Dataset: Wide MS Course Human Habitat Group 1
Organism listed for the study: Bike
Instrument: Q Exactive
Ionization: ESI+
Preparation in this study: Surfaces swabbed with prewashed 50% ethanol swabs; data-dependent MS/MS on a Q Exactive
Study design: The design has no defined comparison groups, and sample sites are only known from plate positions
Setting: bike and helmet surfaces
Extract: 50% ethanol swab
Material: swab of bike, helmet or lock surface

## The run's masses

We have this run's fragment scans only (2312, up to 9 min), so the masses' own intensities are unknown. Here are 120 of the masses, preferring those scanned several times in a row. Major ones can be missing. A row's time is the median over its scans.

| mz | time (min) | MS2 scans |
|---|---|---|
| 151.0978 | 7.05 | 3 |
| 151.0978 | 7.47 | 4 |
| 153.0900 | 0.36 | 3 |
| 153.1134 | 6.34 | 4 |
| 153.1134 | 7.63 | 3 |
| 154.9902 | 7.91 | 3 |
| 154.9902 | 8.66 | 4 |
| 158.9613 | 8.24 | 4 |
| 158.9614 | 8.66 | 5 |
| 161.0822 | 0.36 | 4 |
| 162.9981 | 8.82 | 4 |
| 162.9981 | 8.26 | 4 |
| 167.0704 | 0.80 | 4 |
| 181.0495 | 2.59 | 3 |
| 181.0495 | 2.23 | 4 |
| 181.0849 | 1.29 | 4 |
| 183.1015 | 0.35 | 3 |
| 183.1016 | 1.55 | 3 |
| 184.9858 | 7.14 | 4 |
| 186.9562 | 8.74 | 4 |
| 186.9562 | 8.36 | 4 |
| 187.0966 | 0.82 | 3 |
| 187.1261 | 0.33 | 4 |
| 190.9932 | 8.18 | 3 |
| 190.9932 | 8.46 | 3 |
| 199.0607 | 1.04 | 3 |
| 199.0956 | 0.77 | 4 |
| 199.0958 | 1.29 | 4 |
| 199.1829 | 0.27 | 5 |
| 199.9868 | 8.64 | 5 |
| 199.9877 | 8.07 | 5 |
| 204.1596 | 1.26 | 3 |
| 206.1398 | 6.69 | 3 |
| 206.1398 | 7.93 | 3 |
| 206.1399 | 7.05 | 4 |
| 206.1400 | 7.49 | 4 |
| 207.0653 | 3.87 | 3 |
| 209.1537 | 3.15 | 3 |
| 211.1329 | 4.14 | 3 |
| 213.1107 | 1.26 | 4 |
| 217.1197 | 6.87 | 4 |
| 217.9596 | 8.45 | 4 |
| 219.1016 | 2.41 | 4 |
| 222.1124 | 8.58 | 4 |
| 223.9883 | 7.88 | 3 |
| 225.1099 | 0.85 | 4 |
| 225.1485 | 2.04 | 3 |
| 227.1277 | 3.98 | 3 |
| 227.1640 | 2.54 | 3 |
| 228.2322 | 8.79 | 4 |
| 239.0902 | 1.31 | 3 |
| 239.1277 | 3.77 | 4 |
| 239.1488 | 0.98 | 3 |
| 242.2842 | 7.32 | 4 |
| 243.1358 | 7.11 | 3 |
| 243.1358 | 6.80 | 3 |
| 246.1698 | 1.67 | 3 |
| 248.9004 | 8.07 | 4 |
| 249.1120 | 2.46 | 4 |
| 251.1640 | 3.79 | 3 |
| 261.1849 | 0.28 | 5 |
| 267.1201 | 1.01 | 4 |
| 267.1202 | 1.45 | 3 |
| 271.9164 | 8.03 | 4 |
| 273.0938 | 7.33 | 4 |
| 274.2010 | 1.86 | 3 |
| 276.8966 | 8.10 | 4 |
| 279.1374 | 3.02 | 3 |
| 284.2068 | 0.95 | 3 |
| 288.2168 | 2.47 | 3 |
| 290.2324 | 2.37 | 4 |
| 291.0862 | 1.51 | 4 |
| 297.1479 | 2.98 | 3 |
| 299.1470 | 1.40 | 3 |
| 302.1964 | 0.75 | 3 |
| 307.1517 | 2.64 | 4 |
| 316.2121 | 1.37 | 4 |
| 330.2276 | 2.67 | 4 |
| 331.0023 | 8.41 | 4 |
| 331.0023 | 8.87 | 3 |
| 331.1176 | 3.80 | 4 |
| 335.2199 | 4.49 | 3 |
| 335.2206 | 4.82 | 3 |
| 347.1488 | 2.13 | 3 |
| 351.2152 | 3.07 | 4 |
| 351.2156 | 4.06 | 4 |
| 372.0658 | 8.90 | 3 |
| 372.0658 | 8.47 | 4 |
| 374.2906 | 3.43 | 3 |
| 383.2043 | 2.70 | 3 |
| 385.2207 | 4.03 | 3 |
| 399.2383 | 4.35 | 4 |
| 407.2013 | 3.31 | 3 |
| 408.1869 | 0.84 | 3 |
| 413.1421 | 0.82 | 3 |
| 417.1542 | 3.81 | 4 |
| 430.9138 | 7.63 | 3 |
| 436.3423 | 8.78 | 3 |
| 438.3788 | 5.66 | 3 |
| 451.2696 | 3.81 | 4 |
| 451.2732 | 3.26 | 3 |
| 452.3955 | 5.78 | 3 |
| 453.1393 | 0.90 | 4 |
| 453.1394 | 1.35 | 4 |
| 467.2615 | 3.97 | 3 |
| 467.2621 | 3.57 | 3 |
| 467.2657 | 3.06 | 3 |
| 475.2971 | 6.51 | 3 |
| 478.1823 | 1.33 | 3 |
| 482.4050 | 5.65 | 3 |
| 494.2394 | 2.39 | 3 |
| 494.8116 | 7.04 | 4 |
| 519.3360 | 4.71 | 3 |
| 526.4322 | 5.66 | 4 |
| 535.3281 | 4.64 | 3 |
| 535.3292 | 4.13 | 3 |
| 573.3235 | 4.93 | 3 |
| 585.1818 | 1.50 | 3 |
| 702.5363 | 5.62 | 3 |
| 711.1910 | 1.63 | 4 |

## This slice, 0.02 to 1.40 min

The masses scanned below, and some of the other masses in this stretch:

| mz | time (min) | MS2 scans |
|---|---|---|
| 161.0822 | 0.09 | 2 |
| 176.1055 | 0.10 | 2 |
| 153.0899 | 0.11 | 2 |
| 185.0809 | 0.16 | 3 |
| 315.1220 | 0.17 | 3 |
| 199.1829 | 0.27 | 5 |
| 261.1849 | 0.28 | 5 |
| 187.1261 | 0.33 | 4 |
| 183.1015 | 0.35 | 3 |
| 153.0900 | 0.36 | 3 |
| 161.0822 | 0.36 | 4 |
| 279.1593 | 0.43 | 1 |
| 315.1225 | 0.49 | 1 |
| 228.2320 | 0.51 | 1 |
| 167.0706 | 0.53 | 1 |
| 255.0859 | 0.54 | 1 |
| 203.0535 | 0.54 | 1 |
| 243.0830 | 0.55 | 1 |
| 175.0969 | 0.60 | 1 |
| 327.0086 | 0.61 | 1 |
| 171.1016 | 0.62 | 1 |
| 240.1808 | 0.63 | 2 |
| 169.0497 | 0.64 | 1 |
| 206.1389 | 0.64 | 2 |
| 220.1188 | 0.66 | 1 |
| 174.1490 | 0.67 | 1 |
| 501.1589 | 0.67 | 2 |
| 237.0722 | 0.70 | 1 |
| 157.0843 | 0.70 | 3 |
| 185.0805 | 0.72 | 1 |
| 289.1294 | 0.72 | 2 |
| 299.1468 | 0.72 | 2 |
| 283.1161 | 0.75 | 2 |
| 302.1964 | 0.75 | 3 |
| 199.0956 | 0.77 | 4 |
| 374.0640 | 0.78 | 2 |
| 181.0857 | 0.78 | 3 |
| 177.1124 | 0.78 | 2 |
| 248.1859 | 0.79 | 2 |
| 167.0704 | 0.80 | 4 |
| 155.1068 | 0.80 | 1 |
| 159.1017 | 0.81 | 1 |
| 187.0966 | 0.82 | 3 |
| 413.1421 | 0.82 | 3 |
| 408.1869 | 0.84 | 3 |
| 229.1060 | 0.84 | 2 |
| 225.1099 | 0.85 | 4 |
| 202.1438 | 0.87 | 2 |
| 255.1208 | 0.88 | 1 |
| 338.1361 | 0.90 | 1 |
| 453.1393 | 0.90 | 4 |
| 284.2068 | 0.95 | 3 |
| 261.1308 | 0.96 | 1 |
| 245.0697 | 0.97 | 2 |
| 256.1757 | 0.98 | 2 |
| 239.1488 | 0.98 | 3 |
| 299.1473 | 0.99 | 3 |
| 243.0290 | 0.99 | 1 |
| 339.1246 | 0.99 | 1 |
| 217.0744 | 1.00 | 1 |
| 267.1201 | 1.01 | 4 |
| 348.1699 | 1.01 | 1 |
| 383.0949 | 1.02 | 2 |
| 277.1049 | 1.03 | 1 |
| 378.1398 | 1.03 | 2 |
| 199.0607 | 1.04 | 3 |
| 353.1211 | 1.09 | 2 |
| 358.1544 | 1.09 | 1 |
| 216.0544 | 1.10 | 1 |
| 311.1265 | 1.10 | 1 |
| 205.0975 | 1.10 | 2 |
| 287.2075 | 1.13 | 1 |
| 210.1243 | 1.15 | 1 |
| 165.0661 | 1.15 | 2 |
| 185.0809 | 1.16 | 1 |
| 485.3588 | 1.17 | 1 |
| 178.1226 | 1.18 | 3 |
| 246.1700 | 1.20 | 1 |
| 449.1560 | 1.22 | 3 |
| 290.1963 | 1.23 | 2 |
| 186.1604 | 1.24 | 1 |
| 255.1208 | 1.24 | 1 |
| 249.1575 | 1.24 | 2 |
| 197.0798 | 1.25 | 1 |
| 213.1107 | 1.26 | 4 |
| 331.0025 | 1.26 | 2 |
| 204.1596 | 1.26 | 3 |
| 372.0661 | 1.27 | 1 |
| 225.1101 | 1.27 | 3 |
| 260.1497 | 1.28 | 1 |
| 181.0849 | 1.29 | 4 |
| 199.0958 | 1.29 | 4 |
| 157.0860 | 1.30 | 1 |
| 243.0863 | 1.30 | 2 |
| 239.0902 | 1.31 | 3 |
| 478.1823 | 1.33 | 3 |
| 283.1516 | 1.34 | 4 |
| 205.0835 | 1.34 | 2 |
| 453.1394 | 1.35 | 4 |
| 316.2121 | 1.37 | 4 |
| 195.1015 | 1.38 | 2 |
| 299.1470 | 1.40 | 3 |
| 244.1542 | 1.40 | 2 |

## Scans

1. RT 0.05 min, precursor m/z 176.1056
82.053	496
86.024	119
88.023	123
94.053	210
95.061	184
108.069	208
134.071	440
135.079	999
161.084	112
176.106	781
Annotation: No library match. No formula scored well. Fragments with one fitting formula: 134.071 C7H8N3+, 86.024 C3H4NO2+.

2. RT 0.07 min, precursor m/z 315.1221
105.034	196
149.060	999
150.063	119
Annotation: Likely Diethylene glycol dibenzoate, O=C(OCCOCCOC(=O)c1ccccc1)c1ccccc1 or a close isomer (C18H18O5, [M+H]+).
Assigned peaks:
m/z 149.060 C9H9O2+
m/z 105.034 C7H5O+
Chance of each structure for C18H18O5 [M+H]+:
Diethylene glycol dibenzoate, O=C(OCCOCCOC(=O)c1ccccc1)c1ccccc1: 0.42
other: 0.58

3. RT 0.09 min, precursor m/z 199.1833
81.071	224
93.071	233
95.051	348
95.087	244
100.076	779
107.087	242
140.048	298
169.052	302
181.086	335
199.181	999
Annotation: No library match. No formula scored well.

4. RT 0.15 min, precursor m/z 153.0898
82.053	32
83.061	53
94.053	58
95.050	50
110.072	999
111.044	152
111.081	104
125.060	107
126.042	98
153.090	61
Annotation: Likely formula C9H12O2 ([M+H]+, ion C9H13O2+).

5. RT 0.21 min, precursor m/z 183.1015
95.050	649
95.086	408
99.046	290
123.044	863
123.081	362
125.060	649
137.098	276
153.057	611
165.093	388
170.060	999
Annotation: Ion formula probably C10H15O3+. The call may need more than this one scan.

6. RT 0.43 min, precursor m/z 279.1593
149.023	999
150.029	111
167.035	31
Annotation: Likely formula C16H22O4 ([M+H]+, ion C16H23O4+). Class: Benzene and substituted derivatives. A better scan would help confirm this.
Assigned peaks:
m/z 149.023 C8H5O3+
Chance of each structure for C16H22O4 [M+H]+:
Dibutyl phthalate, CCCCOC(=O)c1ccccc1C(=O)OCCCC: 0.24
Octyl hydrogen phthalate, CCCCCCCCOC(=O)c1ccccc1C(=O)O: 0.03
Diisobutyl phthalate, CC(C)COC(=O)c1ccccc1C(=O)OCC(C)C: 0.03
other: 0.70

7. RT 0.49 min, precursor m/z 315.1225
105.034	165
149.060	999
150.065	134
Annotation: Likely Diethylene glycol dibenzoate, O=C(OCCOCCOC(=O)c1ccccc1)c1ccccc1 or a close isomer (C18H18O5, [M+H]+).
Assigned peaks:
m/z 149.060 C9H9O2+
m/z 105.034 C7H5O+
Chance of each structure for C18H18O5 [M+H]+:
Diethylene glycol dibenzoate, O=C(OCCOCCOC(=O)c1ccccc1)c1ccccc1: 0.42
other: 0.58

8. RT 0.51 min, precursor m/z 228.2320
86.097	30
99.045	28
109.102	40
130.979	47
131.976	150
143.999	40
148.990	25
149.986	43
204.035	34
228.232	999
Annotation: Ion formula probably C14H30NO+. A better scan would help confirm this.

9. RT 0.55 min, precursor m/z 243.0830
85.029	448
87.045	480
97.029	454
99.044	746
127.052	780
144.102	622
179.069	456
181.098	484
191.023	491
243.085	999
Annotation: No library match. No formula scored well. Fragments with one fitting formula: 99.044 C5H7O2+, 87.045 C4H7O2+, 85.029 C4H5O2+.

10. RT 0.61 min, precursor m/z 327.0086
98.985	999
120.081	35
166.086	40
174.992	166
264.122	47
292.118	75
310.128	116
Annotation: Ion formula probably C9H19Cl3O4P+. The call may need more than this one scan.

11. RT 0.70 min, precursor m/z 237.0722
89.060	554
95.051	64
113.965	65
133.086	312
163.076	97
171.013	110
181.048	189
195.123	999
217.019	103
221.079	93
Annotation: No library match. No formula scored well. Fragments with one fitting formula: 133.086 C6H13O3+, 89.060 C4H9O2+.

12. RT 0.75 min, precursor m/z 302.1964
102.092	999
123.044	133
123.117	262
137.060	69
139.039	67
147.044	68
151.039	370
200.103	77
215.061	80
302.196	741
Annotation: Likely CC1(C)CC(OC(=O)CCC(=O)O)CC(C)(C)N1CCO (C15H27NO5, [M+H]+).
Assigned peaks:
m/z 302.196 precursor
m/z 151.039 C8H7O3+
m/z 147.044 C9H7O2+
m/z 139.039 C7H7O3+
m/z 137.060 C8H9O2+
m/z 123.117 C9H15+
m/z 123.044 C7H7O2+
m/z 102.092 C5H12NO+
Chance of each structure for C15H27NO5 [M+H]+:
CC1(C)CC(OC(=O)CCC(=O)O)CC(C)(C)N1CCO: 0.70
other: 0.30

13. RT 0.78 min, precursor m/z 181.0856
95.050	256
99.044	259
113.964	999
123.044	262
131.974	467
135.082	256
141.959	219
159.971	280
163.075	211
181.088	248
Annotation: Ion formula probably C10H13O3+. Much of the strong signal is not assigned to this ion.

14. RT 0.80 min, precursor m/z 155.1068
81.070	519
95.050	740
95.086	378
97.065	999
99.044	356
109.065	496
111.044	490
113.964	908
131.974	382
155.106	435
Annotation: Likely formula C9H14O2 ([M+H]+, ion C9H15O2+).
Assigned peaks:
m/z 155.106 precursor
m/z 111.044 C6H7O2+ (loss of C3H8)
m/z 109.065 C7H9O+ (loss of C2H6O)
m/z 99.044 C5H7O2+ (loss of C4H8)
m/z 97.065 C6H9O+ (loss of C3H6O)
m/z 95.086 C7H11+ (loss of C2H4O2)
m/z 95.050 C6H7O+ (loss of C3H8O)
m/z 81.070 C6H9+ (loss of C3H6O2)

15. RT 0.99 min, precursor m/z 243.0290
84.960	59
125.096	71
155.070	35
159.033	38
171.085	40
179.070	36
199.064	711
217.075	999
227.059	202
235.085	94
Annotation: Reads as iron adduct ion (FeC7H13N3O3+).

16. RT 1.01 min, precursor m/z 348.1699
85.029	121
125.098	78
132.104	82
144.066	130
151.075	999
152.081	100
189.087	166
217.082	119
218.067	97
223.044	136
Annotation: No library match. No formula scored well. Fragments with one fitting formula: 144.066 C6H10NO3+, 85.029 C4H5O2+.

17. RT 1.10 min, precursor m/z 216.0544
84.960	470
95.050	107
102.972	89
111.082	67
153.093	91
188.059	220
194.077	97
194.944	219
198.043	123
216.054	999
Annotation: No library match. No formula scored well. Mass differences fit H2O to 198.043, CO to 188.059. Fragments with one fitting formula: 95.050 C6H7O+.

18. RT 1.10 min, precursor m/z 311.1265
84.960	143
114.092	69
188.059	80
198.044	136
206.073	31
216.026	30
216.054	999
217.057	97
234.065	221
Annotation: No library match. Tentative formulas, best first: C14H20ClN4O2+, score 0.09. Fragments with one fitting formula: 114.092 C6H12NO+.

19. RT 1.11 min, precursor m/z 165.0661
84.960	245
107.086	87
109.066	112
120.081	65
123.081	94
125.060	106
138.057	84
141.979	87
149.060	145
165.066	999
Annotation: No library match. No formula scored well.

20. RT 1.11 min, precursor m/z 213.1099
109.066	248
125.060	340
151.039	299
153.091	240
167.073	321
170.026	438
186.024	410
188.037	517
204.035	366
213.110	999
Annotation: Ion formula probably C9H18NaO4+. Much of the strong signal is not assigned to this ion.

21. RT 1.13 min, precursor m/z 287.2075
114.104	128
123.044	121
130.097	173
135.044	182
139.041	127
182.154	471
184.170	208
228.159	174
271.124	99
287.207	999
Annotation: Ion formula probably C13H27N4O3+.
Assigned peaks:
m/z 287.207 precursor
m/z 228.159 C12H22NO3+ (loss of CH5N3)
m/z 184.170 C11H22NO+
m/z 182.154 C11H20NO+
m/z 135.044 C8H7O2+
m/z 130.097 C5H12N3O+
m/z 123.044 C7H7O2+

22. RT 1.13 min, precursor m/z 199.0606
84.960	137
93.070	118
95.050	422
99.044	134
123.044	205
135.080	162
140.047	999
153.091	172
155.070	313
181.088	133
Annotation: [M+H]+ of C9H10O5; a weak lead is Syringic acid, COc1cc(C(=O)O)cc(OC)c1O or something close to it. Class: Benzene and substituted derivatives.
Assigned peaks:
m/z 155.070 C8H11O3+ (loss of CO2)
m/z 140.047 C7H8O3+•
m/z 123.044 C7H7O2+ (loss of C2H4O3)
m/z 99.044 C5H7O2+
m/z 95.050 C6H7O+
m/z 93.070 C7H9+
Chance of each structure for C9H10O5 [M+H]+:
Syringic acid, COc1cc(C(=O)O)cc(OC)c1O: 0.33
3-Hydroxy-4,5-dimethoxybenzoic acid, COc1cc(C(=O)O)cc(O)c1OC: 0.16
other: 0.51

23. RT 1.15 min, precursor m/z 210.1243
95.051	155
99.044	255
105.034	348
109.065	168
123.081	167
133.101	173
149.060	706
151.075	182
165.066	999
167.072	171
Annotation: Ion formula probably C10H16N3O2+. The call may need more than this one scan.
Assigned peaks:
m/z 165.066 C8H9N2O2+ (loss of C2H7N)
m/z 151.075 C9H11O2+ (loss of CH5N3)
m/z 149.060 C9H9O2+ (loss of CH7N3)
m/z 109.065 C7H9O+
m/z 105.034 C7H5O+
m/z 99.044 C5H7O2+

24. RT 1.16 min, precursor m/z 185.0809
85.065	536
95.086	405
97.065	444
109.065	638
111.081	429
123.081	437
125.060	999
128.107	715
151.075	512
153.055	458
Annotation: Likely formula C9H12O4 ([M+H]+, ion C9H13O4+).
Assigned peaks:
m/z 153.055 C8H9O3+ (loss of CH4O)
m/z 125.060 C7H9O2+ (loss of C2H4O2)
m/z 111.081 C7H11O+ (loss of C2H2O3)
m/z 109.065 C7H9O+ (loss of C2H4O3)
m/z 97.065 C6H9O+ (loss of C3H4O3)
m/z 95.086 C7H11+ (loss of C2H2O4)
m/z 85.065 C5H9O+

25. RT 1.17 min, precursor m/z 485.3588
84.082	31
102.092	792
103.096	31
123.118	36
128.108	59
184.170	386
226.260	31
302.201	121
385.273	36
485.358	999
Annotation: Likely CC1(C)CC(OC(=O)CCC(=O)OC2CC(C)(C)N(CCO)C(C)(C)C2)CC(C)(C)N1CCO (C26H48N2O6, [M+H]+). Class: Piperidines.
Assigned peaks:
m/z 485.358 precursor
m/z 385.273 C25H37O3+
m/z 184.170 C11H22NO+ (piece *C1CC(C)(C)N(CCO)C(C)(C)C1)
m/z 128.108 C7H14NO+
m/z 123.118 C9H15+
m/z 102.092 C5H12NO+
Chance of each structure for C26H48N2O6 [M+H]+:
CC1(C)CC(OC(=O)CCC(=O)OC2CC(C)(C)N(CCO)C(C)(C)C2)CC(C)(C)N1CCO: 0.71
CCON1C(C)(C)CC(OC(=O)CCC(=O)OC2CC(C)(C)N(OCC)C(C)(C)C2)CC1(C)C: 0.04
other: 0.25

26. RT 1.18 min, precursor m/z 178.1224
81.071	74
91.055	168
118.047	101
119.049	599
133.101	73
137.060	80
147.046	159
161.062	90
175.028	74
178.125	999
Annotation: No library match. Tentative formulas, best first: C11H16NO+, score 0.43. Mass differences fit CH3NO to 133.101, C3H9N to 119.049. Fragments with one fitting formula: 133.101 C10H13+, 91.055 C7H7+, 81.071 C6H9+.

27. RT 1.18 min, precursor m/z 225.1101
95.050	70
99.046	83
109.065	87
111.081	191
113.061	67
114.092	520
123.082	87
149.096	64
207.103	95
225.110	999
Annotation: Ion formula probably C10H18NaO4+. A better scan would help confirm this.

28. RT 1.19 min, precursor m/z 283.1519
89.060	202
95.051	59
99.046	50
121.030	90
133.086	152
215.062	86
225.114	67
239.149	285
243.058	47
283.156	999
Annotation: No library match. No formula scored well. Fragments with one fitting formula: 133.086 C6H13O3+, 89.060 C4H9O2+.

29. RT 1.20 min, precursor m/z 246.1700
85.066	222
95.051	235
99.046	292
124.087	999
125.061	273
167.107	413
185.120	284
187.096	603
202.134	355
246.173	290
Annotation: Ion formula probably C12H24NO4+.

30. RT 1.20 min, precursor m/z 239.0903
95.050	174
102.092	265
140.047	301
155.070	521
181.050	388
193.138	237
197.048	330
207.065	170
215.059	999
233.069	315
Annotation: Ion formula probably C12H15O5+. A better scan would help confirm this. Much of the strong signal is not assigned to this ion.

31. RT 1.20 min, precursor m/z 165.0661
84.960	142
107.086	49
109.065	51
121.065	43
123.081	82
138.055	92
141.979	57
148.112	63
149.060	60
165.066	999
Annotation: Ion formula probably C8H9N2O2+.

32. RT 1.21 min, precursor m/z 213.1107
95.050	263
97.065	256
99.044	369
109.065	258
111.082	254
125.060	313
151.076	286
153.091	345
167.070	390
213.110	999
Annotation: Ion formula probably C9H18NaO4+. The call may need more than this one scan.

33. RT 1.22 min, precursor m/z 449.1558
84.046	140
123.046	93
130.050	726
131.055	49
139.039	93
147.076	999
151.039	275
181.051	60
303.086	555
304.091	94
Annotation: Likely formula C21H24N2O9 ([M+H]+, ion C21H25N2O9+).
Assigned peaks:
m/z 303.086 C16H15O6+
m/z 151.039 C8H7O3+
m/z 147.076 C5H11N2O3+
m/z 139.039 C7H7O3+
m/z 130.050 C5H8NO3+
Chance of each structure for C21H24N2O9 [M+H]+:
NC(=O)CCC(NCc1c(O)cc(O)c2c1OC(c1ccc(O)c(O)c1)C(O)C2)C(=O)O (in silico): 0.15
other: 0.85

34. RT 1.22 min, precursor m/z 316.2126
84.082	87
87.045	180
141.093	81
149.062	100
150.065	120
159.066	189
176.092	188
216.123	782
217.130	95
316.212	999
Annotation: Likely formula C16H29NO5 ([M+H]+, ion C16H30NO5+). A better scan would help confirm this.
Assigned peaks:
m/z 316.212 precursor
m/z 216.123 C10H18NO4+
m/z 176.092 C7H14NO4+
m/z 159.066 C7H11O4+
m/z 87.045 C4H7O2+
Chance of each structure for C16H29NO5 [M+H]+:
COC(=O)CCC(=O)OCCN1C(C)(C)CC(O)CC1(C)C: 0.40
C=C(CC(=O)OC)OOCCN1C(C)(C)CC(O)CC1(C)C: 0.05
COC(=O)CCC(=O)OCCN1C(C)(C)CCC(O)C1(C)C: 0.03
other: 0.52

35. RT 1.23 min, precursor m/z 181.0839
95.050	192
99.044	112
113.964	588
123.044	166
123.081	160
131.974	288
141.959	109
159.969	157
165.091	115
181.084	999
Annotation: Ion formula probably C8H14NaO3+. The call may need more than this one scan.

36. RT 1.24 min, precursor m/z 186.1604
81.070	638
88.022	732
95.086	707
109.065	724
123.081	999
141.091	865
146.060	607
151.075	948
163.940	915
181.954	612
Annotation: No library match. No formula scored well. Fragments with one fitting formula: 95.086 C7H11+, 81.070 C6H9+.

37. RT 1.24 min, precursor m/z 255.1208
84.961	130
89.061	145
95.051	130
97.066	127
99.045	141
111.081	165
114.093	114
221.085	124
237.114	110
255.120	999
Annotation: Ion formula probably C11H20NaO5+. The call may need more than this one scan.

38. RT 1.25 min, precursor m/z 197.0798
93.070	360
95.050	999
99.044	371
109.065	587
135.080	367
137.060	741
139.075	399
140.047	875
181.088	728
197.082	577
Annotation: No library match. No formula scored well. Mass differences fit C2H4O2 to 137.060. Fragments with one fitting formula: 109.065 C7H9O+, 99.044 C5H7O2+, 95.050 C6H7O+, 93.070 C7H9+.

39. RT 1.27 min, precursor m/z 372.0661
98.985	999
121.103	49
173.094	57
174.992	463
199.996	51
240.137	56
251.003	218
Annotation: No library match. Tentative formulas, best first: C9H20NNaO11P+, score 0.27.

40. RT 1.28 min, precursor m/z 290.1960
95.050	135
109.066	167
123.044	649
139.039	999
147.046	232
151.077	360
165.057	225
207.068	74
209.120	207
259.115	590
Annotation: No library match. No formula scored well.

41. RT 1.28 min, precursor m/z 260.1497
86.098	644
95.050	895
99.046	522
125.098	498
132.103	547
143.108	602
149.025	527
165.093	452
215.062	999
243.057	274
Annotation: Ion formula probably C12H22NO5+. A better scan would help confirm this.

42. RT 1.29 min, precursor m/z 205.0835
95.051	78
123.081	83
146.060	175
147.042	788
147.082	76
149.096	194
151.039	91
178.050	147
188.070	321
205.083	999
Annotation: Likely formula C10H14O3 ([M+Na]+, ion C10H14NaO3+). A better scan would help confirm this.
Assigned peaks:
m/z 205.083 precursor
m/z 147.042 C7H8NaO2+ (loss of C3H6O)

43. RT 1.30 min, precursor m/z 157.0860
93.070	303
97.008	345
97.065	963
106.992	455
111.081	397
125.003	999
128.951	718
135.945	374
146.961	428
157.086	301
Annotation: Likely formula C8H12O3 ([M+H]+, ion C8H13O3+). Much of the strong signal is not assigned to this ion.

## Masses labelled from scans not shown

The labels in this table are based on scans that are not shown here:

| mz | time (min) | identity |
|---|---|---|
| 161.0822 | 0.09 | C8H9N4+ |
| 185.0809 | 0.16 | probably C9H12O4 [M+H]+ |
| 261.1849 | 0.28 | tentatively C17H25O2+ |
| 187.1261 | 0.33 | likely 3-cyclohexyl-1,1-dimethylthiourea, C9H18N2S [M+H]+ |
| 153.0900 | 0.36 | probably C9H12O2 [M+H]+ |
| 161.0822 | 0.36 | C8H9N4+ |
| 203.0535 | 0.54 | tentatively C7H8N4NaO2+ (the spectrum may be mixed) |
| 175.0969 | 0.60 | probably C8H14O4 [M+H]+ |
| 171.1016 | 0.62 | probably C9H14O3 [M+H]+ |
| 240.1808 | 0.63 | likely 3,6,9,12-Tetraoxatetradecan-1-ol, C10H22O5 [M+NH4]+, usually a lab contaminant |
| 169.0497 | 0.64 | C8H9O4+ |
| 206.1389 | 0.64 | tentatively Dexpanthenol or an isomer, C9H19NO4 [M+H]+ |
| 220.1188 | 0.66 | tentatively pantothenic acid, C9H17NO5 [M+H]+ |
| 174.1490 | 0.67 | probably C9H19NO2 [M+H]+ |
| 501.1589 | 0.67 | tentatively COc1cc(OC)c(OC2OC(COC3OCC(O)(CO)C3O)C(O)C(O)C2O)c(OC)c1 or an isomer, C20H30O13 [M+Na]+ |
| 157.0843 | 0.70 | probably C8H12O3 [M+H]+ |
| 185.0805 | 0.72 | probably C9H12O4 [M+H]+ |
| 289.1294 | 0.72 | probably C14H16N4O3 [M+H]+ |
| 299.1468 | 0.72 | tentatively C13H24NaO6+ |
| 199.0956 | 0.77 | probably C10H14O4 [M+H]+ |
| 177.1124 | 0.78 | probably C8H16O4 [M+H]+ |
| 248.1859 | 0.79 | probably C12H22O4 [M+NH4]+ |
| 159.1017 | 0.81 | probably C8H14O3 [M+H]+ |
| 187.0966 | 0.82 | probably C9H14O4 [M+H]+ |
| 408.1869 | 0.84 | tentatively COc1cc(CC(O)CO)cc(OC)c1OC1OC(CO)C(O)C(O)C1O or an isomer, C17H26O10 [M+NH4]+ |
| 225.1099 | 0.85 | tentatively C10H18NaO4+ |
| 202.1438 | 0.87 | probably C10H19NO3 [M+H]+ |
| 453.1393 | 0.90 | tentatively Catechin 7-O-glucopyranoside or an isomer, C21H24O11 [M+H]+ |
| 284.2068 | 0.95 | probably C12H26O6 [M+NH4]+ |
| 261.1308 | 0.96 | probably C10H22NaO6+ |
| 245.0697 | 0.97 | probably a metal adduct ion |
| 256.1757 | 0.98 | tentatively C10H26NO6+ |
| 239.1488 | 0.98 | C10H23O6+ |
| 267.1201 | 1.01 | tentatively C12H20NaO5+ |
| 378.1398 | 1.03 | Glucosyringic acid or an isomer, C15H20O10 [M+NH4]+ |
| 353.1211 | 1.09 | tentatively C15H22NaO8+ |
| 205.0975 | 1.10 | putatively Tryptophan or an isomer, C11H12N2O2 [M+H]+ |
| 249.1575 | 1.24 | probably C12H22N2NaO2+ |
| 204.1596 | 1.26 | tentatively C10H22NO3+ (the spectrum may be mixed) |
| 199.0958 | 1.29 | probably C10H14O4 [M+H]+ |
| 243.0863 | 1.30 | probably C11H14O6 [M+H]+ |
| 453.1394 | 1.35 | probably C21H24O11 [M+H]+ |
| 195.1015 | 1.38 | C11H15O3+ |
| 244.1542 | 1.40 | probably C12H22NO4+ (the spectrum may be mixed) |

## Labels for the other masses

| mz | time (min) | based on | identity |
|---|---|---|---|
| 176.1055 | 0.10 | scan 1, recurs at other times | no label (perhaps background, or a peak's tail) |
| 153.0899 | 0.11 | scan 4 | probably C9H12O2 [M+H]+ |
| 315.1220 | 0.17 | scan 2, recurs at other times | likely Diethylene glycol dibenzoate or an isomer, C18H18O5 [M+H]+, usually a lab contaminant (perhaps background, or a peak's tail) |
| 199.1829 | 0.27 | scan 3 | no label |
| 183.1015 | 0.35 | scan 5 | tentatively C10H15O3+ |
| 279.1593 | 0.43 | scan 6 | probably C16H22O4 [M+H]+ |
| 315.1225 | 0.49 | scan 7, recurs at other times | likely Diethylene glycol dibenzoate or an isomer, C18H18O5 [M+H]+, usually a lab contaminant (perhaps background, or a peak's tail) |
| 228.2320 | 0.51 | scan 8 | tentatively C14H30NO+ |
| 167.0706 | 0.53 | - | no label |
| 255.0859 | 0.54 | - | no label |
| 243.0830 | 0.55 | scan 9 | no label |
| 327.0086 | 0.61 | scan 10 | tentatively C9H19Cl3O4P+ |
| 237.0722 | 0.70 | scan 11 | no label |
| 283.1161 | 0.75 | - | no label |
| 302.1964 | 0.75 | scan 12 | likely CC1(C)CC(OC(=O)CCC(=O)O)CC(C)(C)N1CCO, C15H27NO5 [M+H]+, usually a lab contaminant |
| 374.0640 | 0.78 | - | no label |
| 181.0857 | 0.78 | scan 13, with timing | probably [M+H-H2O]+ of the molecule that gives 199.0956 (C10H14O4) |
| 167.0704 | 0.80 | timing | probably [M+H-H2O]+ of the molecule that gives 185.0805 (C9H12O4) |
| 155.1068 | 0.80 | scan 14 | probably C9H14O2 [M+H]+ |
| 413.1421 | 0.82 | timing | probably [M+Na]+ of the molecule that gives 408.1869 (tentatively COc1cc(CC(O)CO)cc(OC)c1OC1OC(CO)C(O)C(O)C1O or an isomer) |
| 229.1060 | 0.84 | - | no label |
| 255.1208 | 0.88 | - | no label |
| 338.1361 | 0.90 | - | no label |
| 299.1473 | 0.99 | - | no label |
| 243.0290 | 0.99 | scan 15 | probably an iron adduct ion |
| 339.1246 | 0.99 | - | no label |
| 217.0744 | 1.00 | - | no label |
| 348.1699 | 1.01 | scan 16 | no label |
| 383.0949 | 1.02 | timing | probably [M+Na]+ of the molecule that gives 378.1398 (Glucosyringic acid or an isomer) |
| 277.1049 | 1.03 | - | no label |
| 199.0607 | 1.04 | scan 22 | tentatively Syringic acid or an isomer, C9H10O5 [M+H]+ |
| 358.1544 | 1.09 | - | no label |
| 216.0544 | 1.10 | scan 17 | no label |
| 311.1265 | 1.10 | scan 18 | no label |
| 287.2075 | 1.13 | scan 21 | tentatively C13H27N4O3+ |
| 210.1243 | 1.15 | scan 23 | tentatively C10H16N3O2+ |
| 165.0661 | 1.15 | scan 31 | tentatively C8H9N2O2+ |
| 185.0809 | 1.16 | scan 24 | probably C9H12O4 [M+H]+ |
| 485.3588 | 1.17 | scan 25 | likely CC1(C)CC(OC(=O)CCC(=O)OC2CC(C)(C)N(CCO)C(C)(C)C2)CC(C)(C)N1CCO, C26H48N2O6 [M+H]+, usually a lab contaminant |
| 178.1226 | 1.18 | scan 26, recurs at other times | no label (perhaps background, or a peak's tail) |
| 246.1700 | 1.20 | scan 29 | tentatively C12H24NO4+ |
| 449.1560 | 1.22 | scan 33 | probably C21H24N2O9 [M+H]+ |
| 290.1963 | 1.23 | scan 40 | no label |
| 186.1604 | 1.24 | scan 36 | no label |
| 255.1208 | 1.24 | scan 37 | tentatively C11H20NaO5+ |
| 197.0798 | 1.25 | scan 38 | no label |
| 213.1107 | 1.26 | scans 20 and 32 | tentatively C9H18NaO4+ (the spectrum may be mixed) |
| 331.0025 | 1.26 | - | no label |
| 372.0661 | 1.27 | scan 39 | no label |
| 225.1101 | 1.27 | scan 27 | tentatively C10H18NaO4+ |
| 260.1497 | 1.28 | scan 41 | tentatively C12H22NO5+ |
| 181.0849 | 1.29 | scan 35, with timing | tentatively C8H14NaO3+, though it may just be [M+H-H2O]+ of the molecule that gives 199.0958 (C10H14O4) |
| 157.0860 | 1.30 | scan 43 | probably C8H12O3 [M+H]+ (the spectrum may be mixed) |
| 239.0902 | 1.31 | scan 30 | tentatively C12H15O5+ (the spectrum may be mixed) |
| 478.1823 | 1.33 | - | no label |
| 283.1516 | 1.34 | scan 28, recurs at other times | no label (perhaps background, or a peak's tail) |
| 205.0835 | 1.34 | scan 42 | probably C10H14O3 [M+Na]+ |
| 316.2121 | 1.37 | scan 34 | probably C16H29NO5 [M+H]+ |
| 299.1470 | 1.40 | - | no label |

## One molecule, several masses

- At 0.72 min, 2 masses probably come from one molecule, C9H12O4: 185.0805 [M+H]+ and 167.0704 [M+H-H2O]+.
- At 0.77 min, 2 masses probably come from one molecule, C10H14O4: 199.0956 [M+H]+ and 181.0857 [M+H-H2O]+.
- At 0.84 min, 2 masses probably come from one molecule, tentatively COc1cc(CC(O)CO)cc(OC)c1OC1OC(CO)C(O)C(O)C1O or an isomer (C17H26O10): 408.1869 [M+NH4]+ and 413.1421 [M+Na]+.
- At 1.03 min, 2 masses probably come from one molecule, Glucosyringic acid or an isomer (C15H20O10): 378.1398 [M+NH4]+ and 383.0949 [M+Na]+.